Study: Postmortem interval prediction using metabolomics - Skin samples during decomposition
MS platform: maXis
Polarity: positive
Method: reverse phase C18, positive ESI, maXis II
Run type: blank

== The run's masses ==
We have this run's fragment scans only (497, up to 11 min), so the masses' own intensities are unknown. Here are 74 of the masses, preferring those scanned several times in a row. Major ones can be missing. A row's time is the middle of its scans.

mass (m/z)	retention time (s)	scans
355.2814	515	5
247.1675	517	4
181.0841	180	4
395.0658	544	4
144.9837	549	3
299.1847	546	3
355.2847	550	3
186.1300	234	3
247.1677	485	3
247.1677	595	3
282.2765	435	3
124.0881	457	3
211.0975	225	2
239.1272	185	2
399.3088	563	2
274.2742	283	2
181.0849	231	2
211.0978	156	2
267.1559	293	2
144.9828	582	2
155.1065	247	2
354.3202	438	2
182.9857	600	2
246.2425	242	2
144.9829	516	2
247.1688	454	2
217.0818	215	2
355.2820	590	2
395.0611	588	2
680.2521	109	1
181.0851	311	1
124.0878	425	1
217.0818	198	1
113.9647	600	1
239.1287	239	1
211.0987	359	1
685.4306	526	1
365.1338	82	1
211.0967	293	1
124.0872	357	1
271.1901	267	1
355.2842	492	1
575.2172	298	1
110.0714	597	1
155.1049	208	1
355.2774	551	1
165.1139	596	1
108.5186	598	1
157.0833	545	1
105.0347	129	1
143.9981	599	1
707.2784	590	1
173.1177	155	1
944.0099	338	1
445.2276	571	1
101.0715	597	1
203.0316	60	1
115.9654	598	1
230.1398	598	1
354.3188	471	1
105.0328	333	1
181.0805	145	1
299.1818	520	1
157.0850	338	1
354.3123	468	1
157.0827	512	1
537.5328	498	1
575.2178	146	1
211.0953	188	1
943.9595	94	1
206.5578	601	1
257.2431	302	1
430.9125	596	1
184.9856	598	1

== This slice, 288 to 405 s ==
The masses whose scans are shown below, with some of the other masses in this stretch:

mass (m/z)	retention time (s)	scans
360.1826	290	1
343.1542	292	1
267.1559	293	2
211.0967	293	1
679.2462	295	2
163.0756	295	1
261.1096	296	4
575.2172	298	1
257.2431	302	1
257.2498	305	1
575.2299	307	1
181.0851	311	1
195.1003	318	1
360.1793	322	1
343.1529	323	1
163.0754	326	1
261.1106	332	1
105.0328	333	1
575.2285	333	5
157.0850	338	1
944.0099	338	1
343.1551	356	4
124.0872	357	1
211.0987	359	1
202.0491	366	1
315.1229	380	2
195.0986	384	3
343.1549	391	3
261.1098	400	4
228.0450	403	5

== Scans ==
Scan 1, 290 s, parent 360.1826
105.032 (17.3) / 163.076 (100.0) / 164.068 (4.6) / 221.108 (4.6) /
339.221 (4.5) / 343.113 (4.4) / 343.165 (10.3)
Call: Tentative composition C20H26NO5+. This scan alone may not settle the call.
Peak formulas, by exact mass: 105.032 C7H5O+; 163.076 C10H11O2+

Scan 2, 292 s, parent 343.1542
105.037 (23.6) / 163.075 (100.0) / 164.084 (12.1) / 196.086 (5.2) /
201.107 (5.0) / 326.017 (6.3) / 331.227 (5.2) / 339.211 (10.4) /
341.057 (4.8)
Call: Likely Di(propylene glycol) dibenzoate, CC(COCC(C)OC(=O)c1ccccc1)OC(=O)c1ccccc1 or a close isomer (C20H22O5, [M+H]+). This scan alone may not settle the call.
Possible structures for C20H22O5 [M+H]+ (probability): 47% Di(propylene glycol) dibenzoate, CC(COCC(C)OC(=O)c1ccccc1)OC(=O)c1ccccc1; 7% 3-(3-benzoyloxypropoxy)propyl benzoate, O=C(OCCCOCCCOC(=O)c1ccccc1)c1ccccc1; 6% 2-(2-benzoyloxypropoxy)propyl benzoate, CC(COC(=O)c1ccccc1)OCC(C)OC(=O)c1ccccc1; 40% none of these
Peak formulas, by exact mass: 163.075 C10H11O2+

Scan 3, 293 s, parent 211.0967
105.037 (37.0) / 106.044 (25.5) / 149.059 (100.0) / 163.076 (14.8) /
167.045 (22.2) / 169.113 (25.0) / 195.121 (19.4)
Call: Likely 2-(2-Hydroxyethoxy)ethyl benzoate, O=C(OCCOCCO)c1ccccc1 (C11H14O4, [M+H]+).

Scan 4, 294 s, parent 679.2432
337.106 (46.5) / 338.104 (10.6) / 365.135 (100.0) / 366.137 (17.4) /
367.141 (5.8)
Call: Formula: undetermined. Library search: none.

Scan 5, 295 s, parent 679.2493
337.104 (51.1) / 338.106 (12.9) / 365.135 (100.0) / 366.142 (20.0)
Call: Formula candidates: C33H44O13P+ 0.18. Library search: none.

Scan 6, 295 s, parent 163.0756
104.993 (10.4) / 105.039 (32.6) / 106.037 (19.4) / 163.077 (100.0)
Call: The ion is C10H11O2+. This scan alone may not settle the call.

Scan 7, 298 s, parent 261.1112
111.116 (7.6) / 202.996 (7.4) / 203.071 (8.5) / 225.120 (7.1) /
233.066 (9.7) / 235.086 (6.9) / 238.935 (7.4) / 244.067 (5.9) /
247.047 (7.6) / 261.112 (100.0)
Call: Tentative composition C13H18NaO4+. This ion alone may not settle the call.

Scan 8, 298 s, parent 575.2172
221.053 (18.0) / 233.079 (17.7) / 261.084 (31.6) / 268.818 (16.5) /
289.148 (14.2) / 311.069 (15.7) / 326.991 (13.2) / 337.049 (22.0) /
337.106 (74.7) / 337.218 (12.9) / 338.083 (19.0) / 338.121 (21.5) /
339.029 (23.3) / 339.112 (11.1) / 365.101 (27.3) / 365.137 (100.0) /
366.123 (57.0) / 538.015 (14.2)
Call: Tentative composition C31H36NaO9+. This scan alone may not settle the call.
Peak formulas, by exact mass: 337.218 C23H29O2+

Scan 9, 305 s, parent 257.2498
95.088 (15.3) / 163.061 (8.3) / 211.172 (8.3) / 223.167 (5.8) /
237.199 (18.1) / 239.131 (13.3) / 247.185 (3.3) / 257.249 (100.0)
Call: Tentative composition C16H33O2+. This scan alone may not settle the call.

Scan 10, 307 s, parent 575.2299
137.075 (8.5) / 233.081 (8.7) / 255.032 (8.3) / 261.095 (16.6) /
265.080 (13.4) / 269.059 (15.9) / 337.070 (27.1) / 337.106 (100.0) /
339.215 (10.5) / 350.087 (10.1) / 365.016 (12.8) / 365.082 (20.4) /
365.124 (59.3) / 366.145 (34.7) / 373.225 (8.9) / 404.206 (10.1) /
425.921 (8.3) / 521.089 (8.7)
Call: Tentative composition C31H36NaO9+. This scan alone may not settle the call.
Peak formulas, by exact mass: 365.082 C15H18NaO9+

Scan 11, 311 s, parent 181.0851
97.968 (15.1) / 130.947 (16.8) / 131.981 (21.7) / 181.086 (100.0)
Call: Tentative composition C10H13O3+. This ion alone may not settle the call.

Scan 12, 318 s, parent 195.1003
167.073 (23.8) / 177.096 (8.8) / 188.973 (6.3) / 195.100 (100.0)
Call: Tentative composition C11H15O3+.

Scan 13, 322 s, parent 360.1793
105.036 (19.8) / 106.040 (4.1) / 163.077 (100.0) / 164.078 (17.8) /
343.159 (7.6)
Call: Tentative composition C20H26NO5+. This scan alone may not settle the call. Some main peaks are unassigned, so the spectrum may be mixed.

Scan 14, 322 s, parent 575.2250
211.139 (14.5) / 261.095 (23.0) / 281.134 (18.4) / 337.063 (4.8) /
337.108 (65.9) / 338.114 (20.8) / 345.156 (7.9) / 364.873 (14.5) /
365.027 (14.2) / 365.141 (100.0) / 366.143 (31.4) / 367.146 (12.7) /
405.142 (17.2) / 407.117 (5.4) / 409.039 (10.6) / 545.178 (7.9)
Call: C31H36NaO9+; most likely C31H36O9 as [M+Na]+. No structure assigned. This scan alone may not settle the call.
Peak formulas, by exact mass: 365.141 C22H21O5+; 407.117 C23H19O7+; 545.178 C29H30NaO9+ (C2H6 lost)

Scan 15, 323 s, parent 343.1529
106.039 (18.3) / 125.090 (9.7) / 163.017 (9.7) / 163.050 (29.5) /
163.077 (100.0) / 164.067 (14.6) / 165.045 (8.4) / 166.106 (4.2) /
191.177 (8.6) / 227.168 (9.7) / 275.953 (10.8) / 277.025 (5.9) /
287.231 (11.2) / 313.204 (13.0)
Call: Tentatively Di(propylene glycol) dibenzoate, CC(COCC(C)OC(=O)c1ccccc1)OC(=O)c1ccccc1 or a related isomer (C20H22O5, [M+H]+). This scan alone may not settle the call.
Possible structures for C20H22O5 [M+H]+ (probability): 35% Di(propylene glycol) dibenzoate, CC(COCC(C)OC(=O)c1ccccc1)OC(=O)c1ccccc1; 5% 3-(3-benzoyloxypropoxy)propyl benzoate, O=C(OCCCOCCCOC(=O)c1ccccc1)c1ccccc1; 5% 2-(2-benzoyloxypropoxy)propyl benzoate, CC(COC(=O)c1ccccc1)OCC(C)OC(=O)c1ccccc1; 55% none of these
Peak formulas, by exact mass: 163.077 C10H11O2+

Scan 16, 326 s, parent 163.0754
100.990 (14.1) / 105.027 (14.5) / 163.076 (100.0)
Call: The ion is C10H11O2+. This scan alone may not settle the call.

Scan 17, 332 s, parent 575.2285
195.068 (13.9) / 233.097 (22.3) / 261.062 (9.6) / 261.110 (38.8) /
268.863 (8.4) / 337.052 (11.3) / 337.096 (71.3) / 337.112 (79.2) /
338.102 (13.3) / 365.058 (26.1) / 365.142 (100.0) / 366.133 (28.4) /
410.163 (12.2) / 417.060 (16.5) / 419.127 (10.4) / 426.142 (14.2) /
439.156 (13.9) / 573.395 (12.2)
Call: Tentative composition C31H36NaO9+. This scan alone may not settle the call.
Peak formulas, by exact mass: 233.097 C17H13O+; 261.062 C10H13O8+; 337.096 C16H17O8+; 365.142 C22H21O5+; 417.060 C21H14NaO8+

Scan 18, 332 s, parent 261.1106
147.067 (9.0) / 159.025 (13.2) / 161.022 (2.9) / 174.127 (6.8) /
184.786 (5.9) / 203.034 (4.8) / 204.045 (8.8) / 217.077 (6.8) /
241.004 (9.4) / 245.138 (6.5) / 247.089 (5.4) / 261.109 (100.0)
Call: Tentative composition C13H18NaO4+. This ion alone may not settle the call.

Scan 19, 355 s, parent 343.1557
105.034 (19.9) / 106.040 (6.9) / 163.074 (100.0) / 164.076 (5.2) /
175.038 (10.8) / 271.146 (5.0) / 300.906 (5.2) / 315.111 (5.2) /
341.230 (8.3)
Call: [M+H]+ of C20H22O5; best candidate, uncertain: Di(propylene glycol) dibenzoate, CC(COCC(C)OC(=O)c1ccccc1)OC(=O)c1ccccc1. This scan alone may not settle the call.
Possible structures for C20H22O5 [M+H]+ (probability): 58% Di(propylene glycol) dibenzoate, CC(COCC(C)OC(=O)c1ccccc1)OC(=O)c1ccccc1; 7% 2-(2-benzoyloxypropoxy)propyl benzoate, CC(COC(=O)c1ccccc1)OCC(C)OC(=O)c1ccccc1; 4% 3-(3-benzoyloxypropoxy)propyl benzoate, O=C(OCCCOCCCOC(=O)c1ccccc1)c1ccccc1; 31% none of these
Peak formulas, by exact mass: 105.034 C7H5O+; 163.074 C10H11O2+; 175.038 C10H7O3+

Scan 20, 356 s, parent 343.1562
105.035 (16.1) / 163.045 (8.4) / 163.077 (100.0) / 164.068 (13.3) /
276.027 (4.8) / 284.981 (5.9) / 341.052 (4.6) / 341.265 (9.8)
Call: [M+H]+ of C20H22O5; best candidate, uncertain: Di(propylene glycol) dibenzoate, CC(COCC(C)OC(=O)c1ccccc1)OC(=O)c1ccccc1. This scan alone may not settle the call.
Possible structures for C20H22O5 [M+H]+ (probability): 57% Di(propylene glycol) dibenzoate, CC(COCC(C)OC(=O)c1ccccc1)OC(=O)c1ccccc1; 10% 2-(2-benzoyloxypropoxy)propyl benzoate, CC(COC(=O)c1ccccc1)OCC(C)OC(=O)c1ccccc1; 9% 3-(3-benzoyloxypropoxy)propyl benzoate, O=C(OCCCOCCCOC(=O)c1ccccc1)c1ccccc1; 8% 2-(1-benzoyloxypropan-2-yloxy)propyl benzoate, CC(COC(=O)c1ccccc1)OC(C)COC(=O)c1ccccc1; 16% none of these
Peak formulas, by exact mass: 105.035 C7H5O+; 163.077 C10H11O2+

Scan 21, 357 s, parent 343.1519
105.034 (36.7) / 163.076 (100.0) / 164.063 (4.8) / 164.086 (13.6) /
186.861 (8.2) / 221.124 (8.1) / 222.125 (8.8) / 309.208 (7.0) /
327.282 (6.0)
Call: [M+H]+ of C20H22O5; best candidate, uncertain: Di(propylene glycol) dibenzoate, CC(COCC(C)OC(=O)c1ccccc1)OC(=O)c1ccccc1.
Possible structures for C20H22O5 [M+H]+ (probability): 58% Di(propylene glycol) dibenzoate, CC(COCC(C)OC(=O)c1ccccc1)OC(=O)c1ccccc1; 11% 2-(2-benzoyloxypropoxy)propyl benzoate, CC(COC(=O)c1ccccc1)OCC(C)OC(=O)c1ccccc1; 10% 3-(3-benzoyloxypropoxy)propyl benzoate, O=C(OCCCOCCCOC(=O)c1ccccc1)c1ccccc1; 9% 2-(1-benzoyloxypropan-2-yloxy)propyl benzoate, CC(COC(=O)c1ccccc1)OC(C)COC(=O)c1ccccc1; 12% none of these
Peak formulas, by exact mass: 105.034 C7H5O+; 163.076 C10H11O2+

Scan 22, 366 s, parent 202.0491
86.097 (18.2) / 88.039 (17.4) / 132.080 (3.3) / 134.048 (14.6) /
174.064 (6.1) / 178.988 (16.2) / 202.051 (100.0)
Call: Fragments with one fitting formula: 88.039 C3H6NO2+. Formula: undetermined. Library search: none.

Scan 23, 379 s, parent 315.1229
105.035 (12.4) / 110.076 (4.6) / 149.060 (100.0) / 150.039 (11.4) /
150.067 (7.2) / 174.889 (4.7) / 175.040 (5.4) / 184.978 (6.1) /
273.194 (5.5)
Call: Likely Diethylene glycol dibenzoate, O=C(OCCOCCOC(=O)c1ccccc1)c1ccccc1 (C18H18O5, [M+H]+). This scan alone may not settle the call.
Possible structures for C18H18O5 [M+H]+ (probability): 87% Diethylene glycol dibenzoate, O=C(OCCOCCOC(=O)c1ccccc1)c1ccccc1; 13% none of these
Peak formulas, by exact mass: 105.035 C7H5O+ benzoyl; 149.060 C9H9O2+ (piece *CCOC(=O)c1ccccc1); 175.040 C10H7O3+

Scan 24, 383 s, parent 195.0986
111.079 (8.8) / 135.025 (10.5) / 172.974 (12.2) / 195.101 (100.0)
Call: The ion is C9H16NaO3+. This ion alone may not settle the call.

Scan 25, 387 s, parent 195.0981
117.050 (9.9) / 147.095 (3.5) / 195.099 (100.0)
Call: Tentative composition C9H16NaO3+. This ion alone may not settle the call.

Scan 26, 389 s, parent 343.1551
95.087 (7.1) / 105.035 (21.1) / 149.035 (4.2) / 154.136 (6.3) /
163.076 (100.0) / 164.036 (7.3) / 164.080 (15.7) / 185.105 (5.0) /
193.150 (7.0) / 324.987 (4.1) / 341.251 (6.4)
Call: [M+H]+ of C20H22O5; best candidate, uncertain: Di(propylene glycol) dibenzoate, CC(COCC(C)OC(=O)c1ccccc1)OC(=O)c1ccccc1. This scan alone may not settle the call.
Possible structures for C20H22O5 [M+H]+ (probability): 53% Di(propylene glycol) dibenzoate, CC(COCC(C)OC(=O)c1ccccc1)OC(=O)c1ccccc1; 7% 2-(2-benzoyloxypropoxy)propyl benzoate, CC(COC(=O)c1ccccc1)OCC(C)OC(=O)c1ccccc1; 6% 3-(3-benzoyloxypropoxy)propyl benzoate, O=C(OCCCOCCCOC(=O)c1ccccc1)c1ccccc1; 34% none of these
Peak formulas, by exact mass: 95.087 C7H11+; 105.035 C7H5O+; 163.076 C10H11O2+

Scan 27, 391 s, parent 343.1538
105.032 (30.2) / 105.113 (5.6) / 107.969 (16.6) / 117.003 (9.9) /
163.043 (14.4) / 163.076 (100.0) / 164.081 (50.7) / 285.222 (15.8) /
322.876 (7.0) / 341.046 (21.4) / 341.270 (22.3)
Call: The ion is C20H23O5+. This scan alone may not settle the call.

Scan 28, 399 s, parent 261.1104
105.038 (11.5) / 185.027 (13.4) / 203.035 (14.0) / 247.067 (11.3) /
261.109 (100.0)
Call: The ion is C13H18NaO4+. This ion alone may not settle the call.

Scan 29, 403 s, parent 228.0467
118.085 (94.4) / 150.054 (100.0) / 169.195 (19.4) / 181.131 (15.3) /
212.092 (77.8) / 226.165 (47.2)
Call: Formula: undetermined. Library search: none.

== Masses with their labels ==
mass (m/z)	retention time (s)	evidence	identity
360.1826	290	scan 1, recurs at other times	tentatively C20H26NO5+ (perhaps background, or a peak's tail)
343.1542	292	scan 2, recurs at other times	likely Di(propylene glycol) dibenzoate or an isomer, C20H22O5 [M+H]+, usually a lab contaminant (perhaps background, or a peak's tail)
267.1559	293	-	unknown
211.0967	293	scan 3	likely 2-(2-Hydroxyethoxy)ethyl benzoate, C11H14O4 [M+H]+, usually a lab contaminant
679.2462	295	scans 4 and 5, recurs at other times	unknown (perhaps background, or a peak's tail)
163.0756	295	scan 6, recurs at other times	probably C10H11O2+ (perhaps background, or a peak's tail)
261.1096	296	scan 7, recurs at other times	tentatively C13H18NaO4+ (perhaps background, or a peak's tail)
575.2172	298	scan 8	tentatively C31H36NaO9+
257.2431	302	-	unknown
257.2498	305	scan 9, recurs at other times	tentatively C16H33O2+ (perhaps background, or a peak's tail)
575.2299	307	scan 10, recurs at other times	tentatively C31H36NaO9+ (perhaps background, or a peak's tail)
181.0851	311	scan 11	tentatively C10H13O3+
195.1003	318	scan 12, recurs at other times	tentatively C11H15O3+ (perhaps background, or a peak's tail)
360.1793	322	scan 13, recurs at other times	tentatively C20H26NO5+ (the spectrum may be mixed) (perhaps background, or a peak's tail)
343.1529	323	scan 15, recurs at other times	tentatively Di(propylene glycol) dibenzoate or an isomer, C20H22O5 [M+H]+, usually a lab contaminant (perhaps background, or a peak's tail)
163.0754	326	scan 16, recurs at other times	probably C10H11O2+ (perhaps background, or a peak's tail)
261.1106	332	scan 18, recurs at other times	tentatively C13H18NaO4+ (perhaps background, or a peak's tail)
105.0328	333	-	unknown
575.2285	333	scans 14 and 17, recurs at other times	probably C31H36O9 [M+Na]+ (perhaps background, or a peak's tail)
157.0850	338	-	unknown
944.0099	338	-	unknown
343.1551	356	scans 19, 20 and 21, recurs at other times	tentatively Di(propylene glycol) dibenzoate, C20H22O5 [M+H]+, usually a lab contaminant (perhaps background, or a peak's tail)
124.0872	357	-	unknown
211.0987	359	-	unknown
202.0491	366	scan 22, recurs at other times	unknown (perhaps background, or a peak's tail)
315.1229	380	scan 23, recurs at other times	likely Diethylene glycol dibenzoate, C18H18O5 [M+H]+, usually a lab contaminant (perhaps background, or a peak's tail)
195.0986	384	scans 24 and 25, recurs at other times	probably C9H16NaO3+ (perhaps background, or a peak's tail)
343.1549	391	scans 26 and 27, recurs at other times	tentatively Di(propylene glycol) dibenzoate, C20H22O5 [M+H]+, usually a lab contaminant (perhaps background, or a peak's tail)
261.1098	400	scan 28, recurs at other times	probably C13H18NaO4+ (perhaps background, or a peak's tail)
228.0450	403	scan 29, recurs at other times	unknown (perhaps background, or a peak's tail)